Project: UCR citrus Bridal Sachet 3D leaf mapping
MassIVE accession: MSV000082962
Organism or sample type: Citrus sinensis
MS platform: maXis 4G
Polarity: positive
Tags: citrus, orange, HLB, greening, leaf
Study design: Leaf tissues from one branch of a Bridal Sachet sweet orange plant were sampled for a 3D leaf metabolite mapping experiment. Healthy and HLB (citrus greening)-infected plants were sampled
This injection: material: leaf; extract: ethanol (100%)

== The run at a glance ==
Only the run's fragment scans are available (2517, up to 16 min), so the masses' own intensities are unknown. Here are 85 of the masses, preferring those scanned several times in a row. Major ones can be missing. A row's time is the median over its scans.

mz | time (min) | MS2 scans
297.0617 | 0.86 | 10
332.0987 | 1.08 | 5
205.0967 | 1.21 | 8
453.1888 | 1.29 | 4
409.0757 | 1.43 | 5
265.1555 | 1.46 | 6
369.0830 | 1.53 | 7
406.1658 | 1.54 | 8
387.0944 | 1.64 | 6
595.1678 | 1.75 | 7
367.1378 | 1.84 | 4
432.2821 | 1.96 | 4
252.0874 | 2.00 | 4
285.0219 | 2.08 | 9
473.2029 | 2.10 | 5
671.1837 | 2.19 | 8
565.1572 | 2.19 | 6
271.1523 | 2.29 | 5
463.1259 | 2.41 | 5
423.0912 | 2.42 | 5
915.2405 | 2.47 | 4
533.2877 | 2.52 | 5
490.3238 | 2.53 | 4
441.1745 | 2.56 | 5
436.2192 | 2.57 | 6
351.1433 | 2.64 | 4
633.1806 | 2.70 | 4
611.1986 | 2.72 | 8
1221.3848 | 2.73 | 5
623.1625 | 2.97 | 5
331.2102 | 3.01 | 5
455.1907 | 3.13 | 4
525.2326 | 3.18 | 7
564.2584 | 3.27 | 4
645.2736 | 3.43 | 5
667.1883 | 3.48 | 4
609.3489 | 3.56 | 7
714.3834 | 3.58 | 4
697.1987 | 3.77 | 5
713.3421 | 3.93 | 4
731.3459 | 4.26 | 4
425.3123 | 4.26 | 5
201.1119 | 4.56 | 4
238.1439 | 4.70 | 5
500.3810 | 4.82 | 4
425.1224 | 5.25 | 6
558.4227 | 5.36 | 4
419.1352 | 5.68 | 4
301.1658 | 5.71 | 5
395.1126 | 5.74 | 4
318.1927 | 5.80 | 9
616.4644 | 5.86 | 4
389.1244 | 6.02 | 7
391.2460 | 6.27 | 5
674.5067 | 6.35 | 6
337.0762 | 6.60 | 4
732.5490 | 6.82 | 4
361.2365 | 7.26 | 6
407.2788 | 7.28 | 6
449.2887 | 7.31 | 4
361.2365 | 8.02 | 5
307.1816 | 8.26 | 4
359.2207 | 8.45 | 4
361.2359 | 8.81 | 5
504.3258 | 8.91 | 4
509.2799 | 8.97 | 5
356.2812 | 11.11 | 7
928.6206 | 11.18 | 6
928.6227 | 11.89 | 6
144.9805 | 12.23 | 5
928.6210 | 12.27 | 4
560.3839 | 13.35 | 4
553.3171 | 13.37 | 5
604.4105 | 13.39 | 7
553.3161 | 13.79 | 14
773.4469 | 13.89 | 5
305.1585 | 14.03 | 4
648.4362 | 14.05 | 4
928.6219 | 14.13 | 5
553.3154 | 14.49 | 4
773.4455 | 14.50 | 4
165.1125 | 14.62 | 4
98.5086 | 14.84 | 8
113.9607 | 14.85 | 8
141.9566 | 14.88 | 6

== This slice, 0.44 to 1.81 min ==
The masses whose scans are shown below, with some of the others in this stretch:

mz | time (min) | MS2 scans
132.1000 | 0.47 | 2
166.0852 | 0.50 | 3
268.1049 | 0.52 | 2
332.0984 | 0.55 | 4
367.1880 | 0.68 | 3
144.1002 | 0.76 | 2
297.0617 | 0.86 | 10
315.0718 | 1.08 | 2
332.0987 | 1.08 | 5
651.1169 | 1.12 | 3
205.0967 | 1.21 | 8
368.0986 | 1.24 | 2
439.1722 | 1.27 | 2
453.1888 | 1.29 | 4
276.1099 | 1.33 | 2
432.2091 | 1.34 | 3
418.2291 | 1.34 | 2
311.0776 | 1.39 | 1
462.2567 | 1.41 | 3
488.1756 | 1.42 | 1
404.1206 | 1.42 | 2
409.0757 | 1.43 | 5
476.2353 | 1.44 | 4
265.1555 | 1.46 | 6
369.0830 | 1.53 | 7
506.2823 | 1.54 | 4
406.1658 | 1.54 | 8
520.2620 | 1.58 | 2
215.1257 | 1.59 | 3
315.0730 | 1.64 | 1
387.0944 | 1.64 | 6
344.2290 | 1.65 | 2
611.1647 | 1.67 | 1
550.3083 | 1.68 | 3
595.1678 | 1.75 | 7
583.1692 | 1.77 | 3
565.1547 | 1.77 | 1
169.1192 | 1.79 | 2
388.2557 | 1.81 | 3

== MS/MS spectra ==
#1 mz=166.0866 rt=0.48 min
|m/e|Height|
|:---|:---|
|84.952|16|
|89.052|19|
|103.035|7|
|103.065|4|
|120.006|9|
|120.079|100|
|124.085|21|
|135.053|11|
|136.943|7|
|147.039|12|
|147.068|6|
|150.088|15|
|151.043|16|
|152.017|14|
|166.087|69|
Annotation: Composition C9H12NO2+; not identified further.

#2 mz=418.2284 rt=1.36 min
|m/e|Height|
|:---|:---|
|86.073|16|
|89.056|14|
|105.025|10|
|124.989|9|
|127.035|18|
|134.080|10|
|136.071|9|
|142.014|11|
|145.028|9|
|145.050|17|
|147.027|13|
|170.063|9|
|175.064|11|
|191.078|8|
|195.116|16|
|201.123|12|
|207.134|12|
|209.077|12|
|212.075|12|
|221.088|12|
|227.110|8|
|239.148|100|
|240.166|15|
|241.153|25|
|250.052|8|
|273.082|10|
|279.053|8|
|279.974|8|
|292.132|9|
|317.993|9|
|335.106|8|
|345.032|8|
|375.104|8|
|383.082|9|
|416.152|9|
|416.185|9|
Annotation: Likely formula C16H32O11 ([M+NH4]+, ion C16H36NO11+). Likely class: Organooxygen compounds. This scan alone may not settle the call.
Structure candidates for C16H32O11 [M+NH4]+, most likely first: OCCOCCOCCOCCOCCOC1OC(CO)C(O)C(O)C1O (in silico) (0.18); none of these (0.82)
Peaks: 273.082: C8H17O10+ (loss of C8H19NO); 239.148: C10H23O6+ (loss of C6H13NO5); 227.110: C8H19O7+ (loss of C8H17NO4); 212.075: C6H14NO7+; 195.116: C15H15+; 147.027: C5H7O5+; 145.050: C6H9O4+; 145.028: C9H5O2+

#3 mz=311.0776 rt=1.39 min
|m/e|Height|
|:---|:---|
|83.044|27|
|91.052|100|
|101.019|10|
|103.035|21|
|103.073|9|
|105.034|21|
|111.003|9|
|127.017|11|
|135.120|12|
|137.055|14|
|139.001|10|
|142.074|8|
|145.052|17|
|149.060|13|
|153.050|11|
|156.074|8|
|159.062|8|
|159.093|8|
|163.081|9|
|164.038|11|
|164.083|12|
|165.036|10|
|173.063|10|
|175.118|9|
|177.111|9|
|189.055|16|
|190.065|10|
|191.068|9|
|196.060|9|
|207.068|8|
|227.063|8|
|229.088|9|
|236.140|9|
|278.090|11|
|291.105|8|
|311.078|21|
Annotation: Ion formula probably C14H15O8+. This scan alone may not settle the call. Much of the strong signal is not assigned to this ion.

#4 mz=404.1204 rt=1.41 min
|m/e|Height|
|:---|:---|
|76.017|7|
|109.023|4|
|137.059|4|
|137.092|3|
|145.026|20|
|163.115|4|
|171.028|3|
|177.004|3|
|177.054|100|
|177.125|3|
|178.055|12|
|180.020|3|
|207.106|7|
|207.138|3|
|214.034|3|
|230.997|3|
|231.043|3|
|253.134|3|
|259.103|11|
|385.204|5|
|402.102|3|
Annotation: Ion formula probably C16H22NO11+. Another ion of the same compound would help confirm this.
Peaks: 177.054: C10H9O3+; 145.026: C9H5O2+

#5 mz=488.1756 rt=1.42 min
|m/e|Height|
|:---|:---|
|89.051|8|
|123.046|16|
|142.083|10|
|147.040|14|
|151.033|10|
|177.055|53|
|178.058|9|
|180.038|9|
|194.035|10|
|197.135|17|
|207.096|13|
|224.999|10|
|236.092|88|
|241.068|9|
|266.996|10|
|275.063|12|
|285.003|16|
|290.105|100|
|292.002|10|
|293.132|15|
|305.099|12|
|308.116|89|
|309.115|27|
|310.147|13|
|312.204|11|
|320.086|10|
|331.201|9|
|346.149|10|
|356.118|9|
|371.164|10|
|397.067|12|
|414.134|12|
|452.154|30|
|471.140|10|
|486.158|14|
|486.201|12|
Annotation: Ion formula probably C21H30NO12+. This scan alone may not settle the call.
Peaks: 452.154: C21H26NO10+ (loss of 2 H2O); 414.134: C18H24NO10+ (loss of C3H6O2); 356.118: C12H22NO11+ (loss of C9H8O); 346.149: C15H24NO8+ (loss of C6H6O4); 310.147: C12H24NO8+ (loss of C9H6O4); 309.115: C12H21O9+ (loss of C9H9NO3); 305.099: C16H17O6+ (loss of C5H13NO6); 290.105: C8H20NO10+ (loss of C13H10O2); 266.996: C7H7O11+; 241.068: C11H13O6+; 236.092: C12H14NO4+; 177.055: C10H9O3+

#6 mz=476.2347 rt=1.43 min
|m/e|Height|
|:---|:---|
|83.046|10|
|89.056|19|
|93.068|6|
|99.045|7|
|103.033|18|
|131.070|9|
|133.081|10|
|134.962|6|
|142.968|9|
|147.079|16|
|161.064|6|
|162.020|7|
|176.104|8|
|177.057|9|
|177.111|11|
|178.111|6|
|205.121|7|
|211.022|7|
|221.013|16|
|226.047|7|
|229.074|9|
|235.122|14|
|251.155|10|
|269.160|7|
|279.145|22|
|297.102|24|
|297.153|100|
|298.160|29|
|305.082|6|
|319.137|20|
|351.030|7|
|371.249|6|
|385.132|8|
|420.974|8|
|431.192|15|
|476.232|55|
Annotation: Ion formula probably C18H38NO13+. This scan alone may not settle the call.
Peaks: 476.232: precursor; 297.153: C12H25O8+ (loss of C6H13NO5); 269.160: C11H25O7+; 211.022: C9H7O6+; 205.121: C13H17O2+; 177.111: C8H17O4+; 147.079: C10H11O+; 131.070: C6H11O3+; 99.045: C5H7O2+; 93.068: C7H9+

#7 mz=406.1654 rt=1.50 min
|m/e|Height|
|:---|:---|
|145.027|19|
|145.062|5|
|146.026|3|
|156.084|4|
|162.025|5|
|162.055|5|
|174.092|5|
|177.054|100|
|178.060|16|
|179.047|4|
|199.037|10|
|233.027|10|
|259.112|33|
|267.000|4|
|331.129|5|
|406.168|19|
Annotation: Composition C24H24NO5+; not identified further. This scan alone may not settle the call.
Peaks: 406.168: precursor; 331.129: C22H19O3+ (loss of C2H5NO2); 259.112: C19H15O+ (loss of C5H9NO4); 199.037: C12H7O3+; 177.054: C10H9O3+; 174.092: C11H12NO+; 162.055: C9H8NO2+; 145.027: C9H5O2+

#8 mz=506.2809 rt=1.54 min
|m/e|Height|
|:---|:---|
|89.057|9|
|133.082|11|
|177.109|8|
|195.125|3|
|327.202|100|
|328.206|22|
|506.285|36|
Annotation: Likely formula C20H40O13 ([M+NH4]+, ion C20H44NO13+). Likely class: Organooxygen compounds. This scan alone may not settle the call.
Structure candidates for C20H40O13 [M+NH4]+, most likely first: OCCOCCOCCOCCOCCOCCOCCOC1OC(CO)C(O)C(O)C1O (in silico) (0.16); none of these (0.84)
Peaks: 327.202: C14H31O8+ (loss of C6H13NO5)

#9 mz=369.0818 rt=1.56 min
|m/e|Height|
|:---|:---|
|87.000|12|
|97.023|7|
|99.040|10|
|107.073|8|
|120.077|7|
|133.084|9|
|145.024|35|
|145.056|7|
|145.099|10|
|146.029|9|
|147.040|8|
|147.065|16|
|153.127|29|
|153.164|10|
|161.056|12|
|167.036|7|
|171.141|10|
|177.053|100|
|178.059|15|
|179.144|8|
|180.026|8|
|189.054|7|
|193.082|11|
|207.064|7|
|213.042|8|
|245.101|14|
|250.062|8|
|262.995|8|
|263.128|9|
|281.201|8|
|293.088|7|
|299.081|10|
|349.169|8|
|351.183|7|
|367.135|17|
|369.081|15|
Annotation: Ion formula probably C16H17O10+. This scan alone may not settle the call.

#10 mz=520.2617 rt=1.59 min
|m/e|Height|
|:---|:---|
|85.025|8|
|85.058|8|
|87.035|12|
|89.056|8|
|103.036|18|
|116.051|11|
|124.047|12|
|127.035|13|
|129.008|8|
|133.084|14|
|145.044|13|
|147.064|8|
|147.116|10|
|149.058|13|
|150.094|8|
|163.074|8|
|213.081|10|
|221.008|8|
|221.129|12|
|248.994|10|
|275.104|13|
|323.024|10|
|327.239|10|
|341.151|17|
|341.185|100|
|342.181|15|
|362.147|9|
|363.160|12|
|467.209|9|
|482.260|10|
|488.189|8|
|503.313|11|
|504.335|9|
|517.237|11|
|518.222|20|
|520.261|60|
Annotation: Ion formula probably C20H42NO14+. This scan alone may not settle the call.

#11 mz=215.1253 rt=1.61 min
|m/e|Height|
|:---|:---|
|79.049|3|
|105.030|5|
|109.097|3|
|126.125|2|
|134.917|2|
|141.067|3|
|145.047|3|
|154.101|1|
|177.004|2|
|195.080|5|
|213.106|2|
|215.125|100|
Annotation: Composition C9H20NaO4+; not identified further. Another ion of the same compound would help confirm this.

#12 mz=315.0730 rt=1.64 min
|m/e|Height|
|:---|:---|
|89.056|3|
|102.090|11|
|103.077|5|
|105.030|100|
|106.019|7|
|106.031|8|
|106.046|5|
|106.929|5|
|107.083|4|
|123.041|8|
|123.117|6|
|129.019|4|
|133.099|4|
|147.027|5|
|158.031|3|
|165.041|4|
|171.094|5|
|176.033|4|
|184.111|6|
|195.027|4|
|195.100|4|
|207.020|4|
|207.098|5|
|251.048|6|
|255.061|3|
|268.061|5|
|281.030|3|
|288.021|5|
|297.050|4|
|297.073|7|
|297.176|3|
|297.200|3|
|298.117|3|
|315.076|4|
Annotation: Composition C13H15O9+; not identified further. This scan alone may not settle the call. Much of the strong signal is not assigned to this ion.

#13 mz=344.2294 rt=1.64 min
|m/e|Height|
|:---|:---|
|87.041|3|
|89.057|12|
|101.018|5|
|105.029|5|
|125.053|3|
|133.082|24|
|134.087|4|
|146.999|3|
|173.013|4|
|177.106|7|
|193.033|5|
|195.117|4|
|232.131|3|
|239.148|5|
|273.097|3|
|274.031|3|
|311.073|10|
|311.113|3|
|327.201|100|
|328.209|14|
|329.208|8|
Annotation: Likely heptaethylene glycol, OCCOCCOCCOCCOCCOCCOCCO (C14H30O8, [M+NH4]+). This scan alone may not settle the call.
Structure candidates for C14H30O8 [M+NH4]+, most likely first: heptaethylene glycol, OCCOCCOCCOCCOCCOCCOCCO (0.89); none of these (0.11)
Peaks: 327.201: C14H31O8+ (loss of NH3); 239.148: C10H23O6+ from *OCCOCCOCCOCCOCCO

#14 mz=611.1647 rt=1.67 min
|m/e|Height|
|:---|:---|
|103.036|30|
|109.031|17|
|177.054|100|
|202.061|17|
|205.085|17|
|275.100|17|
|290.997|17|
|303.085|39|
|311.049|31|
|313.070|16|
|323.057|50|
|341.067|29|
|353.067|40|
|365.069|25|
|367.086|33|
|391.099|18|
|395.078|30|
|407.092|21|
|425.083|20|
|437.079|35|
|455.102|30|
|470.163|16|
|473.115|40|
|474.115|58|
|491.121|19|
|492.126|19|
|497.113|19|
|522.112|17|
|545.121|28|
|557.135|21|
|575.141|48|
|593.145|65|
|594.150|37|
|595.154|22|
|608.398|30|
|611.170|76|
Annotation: Losses from the precursor: 2 H2O to 575.141, 3 H2O to 557.135. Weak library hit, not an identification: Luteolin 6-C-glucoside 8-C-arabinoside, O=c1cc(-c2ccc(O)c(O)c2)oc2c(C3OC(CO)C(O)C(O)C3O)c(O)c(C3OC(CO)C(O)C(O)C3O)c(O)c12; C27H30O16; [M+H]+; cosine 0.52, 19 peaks.

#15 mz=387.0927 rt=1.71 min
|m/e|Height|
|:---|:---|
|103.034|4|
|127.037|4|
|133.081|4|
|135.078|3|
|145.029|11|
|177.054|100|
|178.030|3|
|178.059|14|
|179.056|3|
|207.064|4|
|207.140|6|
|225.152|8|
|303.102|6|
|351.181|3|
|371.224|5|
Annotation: Likely formula C16H18O11 ([M+H]+, ion C16H19O11+). This scan alone may not settle the call.
Structure candidates for C16H18O11 [M+H]+, most likely first: O-Feruloylgalactaric acid, COc1cc(C=CC(=O)OC(C(=O)O)C(O)C(O)C(O)C(=O)O)ccc1O (0.26); none of these (0.74)
Peaks: 177.054: C10H9O3+; 145.029: C9H5O2+

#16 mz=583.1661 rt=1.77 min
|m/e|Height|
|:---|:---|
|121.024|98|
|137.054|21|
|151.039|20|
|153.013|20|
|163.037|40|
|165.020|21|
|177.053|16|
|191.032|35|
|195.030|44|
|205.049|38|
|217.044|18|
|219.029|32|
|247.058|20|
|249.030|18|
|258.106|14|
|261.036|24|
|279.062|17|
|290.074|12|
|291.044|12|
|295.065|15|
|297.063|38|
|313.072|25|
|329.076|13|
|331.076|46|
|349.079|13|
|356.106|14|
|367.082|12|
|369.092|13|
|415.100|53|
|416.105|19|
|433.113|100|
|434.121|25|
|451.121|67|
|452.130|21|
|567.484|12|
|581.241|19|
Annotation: Ion formula probably C26H31O15+.
Peaks: 451.121: C21H23O11+ (loss of C5H8O4); 415.100: C21H19O9+ (loss of C5H12O6); 369.092: C20H17O7+; 313.072: C17H13O6+; 295.065: C10H15O10+; 279.062: C17H11O4+; 261.036: C13H9O6+; 247.058: C13H11O5+; 219.029: C11H7O5+; 205.049: C11H9O4+; 195.030: C9H7O5+; 191.032: C10H7O4+; 177.053: C10H9O3+; 163.037: C9H7O3+; 151.039: C8H7O3+

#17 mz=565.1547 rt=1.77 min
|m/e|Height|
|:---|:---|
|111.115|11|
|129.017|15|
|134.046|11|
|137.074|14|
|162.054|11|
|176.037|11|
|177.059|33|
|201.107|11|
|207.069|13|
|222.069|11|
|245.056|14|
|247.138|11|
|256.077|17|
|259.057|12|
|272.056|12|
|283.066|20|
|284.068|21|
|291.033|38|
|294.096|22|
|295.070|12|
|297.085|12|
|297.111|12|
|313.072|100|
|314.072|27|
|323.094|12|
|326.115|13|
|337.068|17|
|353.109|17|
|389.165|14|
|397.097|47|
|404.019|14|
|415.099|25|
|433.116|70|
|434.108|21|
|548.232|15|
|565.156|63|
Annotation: Composition C26H29O14+; not identified further.

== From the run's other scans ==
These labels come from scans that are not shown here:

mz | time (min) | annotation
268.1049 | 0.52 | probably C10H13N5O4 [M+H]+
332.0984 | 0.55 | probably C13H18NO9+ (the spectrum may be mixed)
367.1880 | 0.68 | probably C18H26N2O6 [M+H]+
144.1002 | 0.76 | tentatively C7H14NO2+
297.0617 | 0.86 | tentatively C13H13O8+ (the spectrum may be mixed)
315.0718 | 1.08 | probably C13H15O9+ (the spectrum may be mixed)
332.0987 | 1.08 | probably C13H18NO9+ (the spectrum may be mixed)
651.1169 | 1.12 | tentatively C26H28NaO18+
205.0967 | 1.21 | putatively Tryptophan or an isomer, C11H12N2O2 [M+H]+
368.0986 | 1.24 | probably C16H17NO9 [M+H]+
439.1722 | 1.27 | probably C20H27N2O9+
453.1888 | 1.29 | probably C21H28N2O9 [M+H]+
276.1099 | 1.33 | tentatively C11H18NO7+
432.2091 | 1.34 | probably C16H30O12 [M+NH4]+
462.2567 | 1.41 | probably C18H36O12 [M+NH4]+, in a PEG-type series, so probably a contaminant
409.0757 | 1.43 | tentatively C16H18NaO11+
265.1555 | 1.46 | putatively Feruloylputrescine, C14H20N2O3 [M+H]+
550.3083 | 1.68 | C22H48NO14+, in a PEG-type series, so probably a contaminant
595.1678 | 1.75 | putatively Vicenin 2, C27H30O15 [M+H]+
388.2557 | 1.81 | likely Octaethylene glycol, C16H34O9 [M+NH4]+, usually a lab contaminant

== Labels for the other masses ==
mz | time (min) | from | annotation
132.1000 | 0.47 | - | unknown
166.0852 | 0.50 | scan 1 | probably C9H12NO2+
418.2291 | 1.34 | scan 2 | probably C16H32O11 [M+NH4]+, in a PEG-type series, so probably a contaminant
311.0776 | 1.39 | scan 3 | tentatively C14H15O8+ (the spectrum may be mixed)
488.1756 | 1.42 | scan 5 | tentatively C21H30NO12+
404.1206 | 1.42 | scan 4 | tentatively C16H22NO11+
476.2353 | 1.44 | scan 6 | tentatively C18H38NO13+
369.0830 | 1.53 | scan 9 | tentatively C16H17O10+
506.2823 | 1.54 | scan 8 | probably C20H40O13 [M+NH4]+, in a PEG-type series, so probably a contaminant
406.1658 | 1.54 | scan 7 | probably C24H24NO5+
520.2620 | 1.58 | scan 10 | tentatively C20H42NO14+
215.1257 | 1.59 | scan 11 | probably C9H20NaO4+
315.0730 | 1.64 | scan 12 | probably C13H15O9+ (the spectrum may be mixed)
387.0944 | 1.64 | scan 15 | probably C16H18O11 [M+H]+
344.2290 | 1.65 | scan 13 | likely heptaethylene glycol, C14H30O8 [M+NH4]+, usually a lab contaminant
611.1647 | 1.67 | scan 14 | unknown
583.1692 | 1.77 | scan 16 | tentatively C26H31O15+
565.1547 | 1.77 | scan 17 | probably C26H29O14+
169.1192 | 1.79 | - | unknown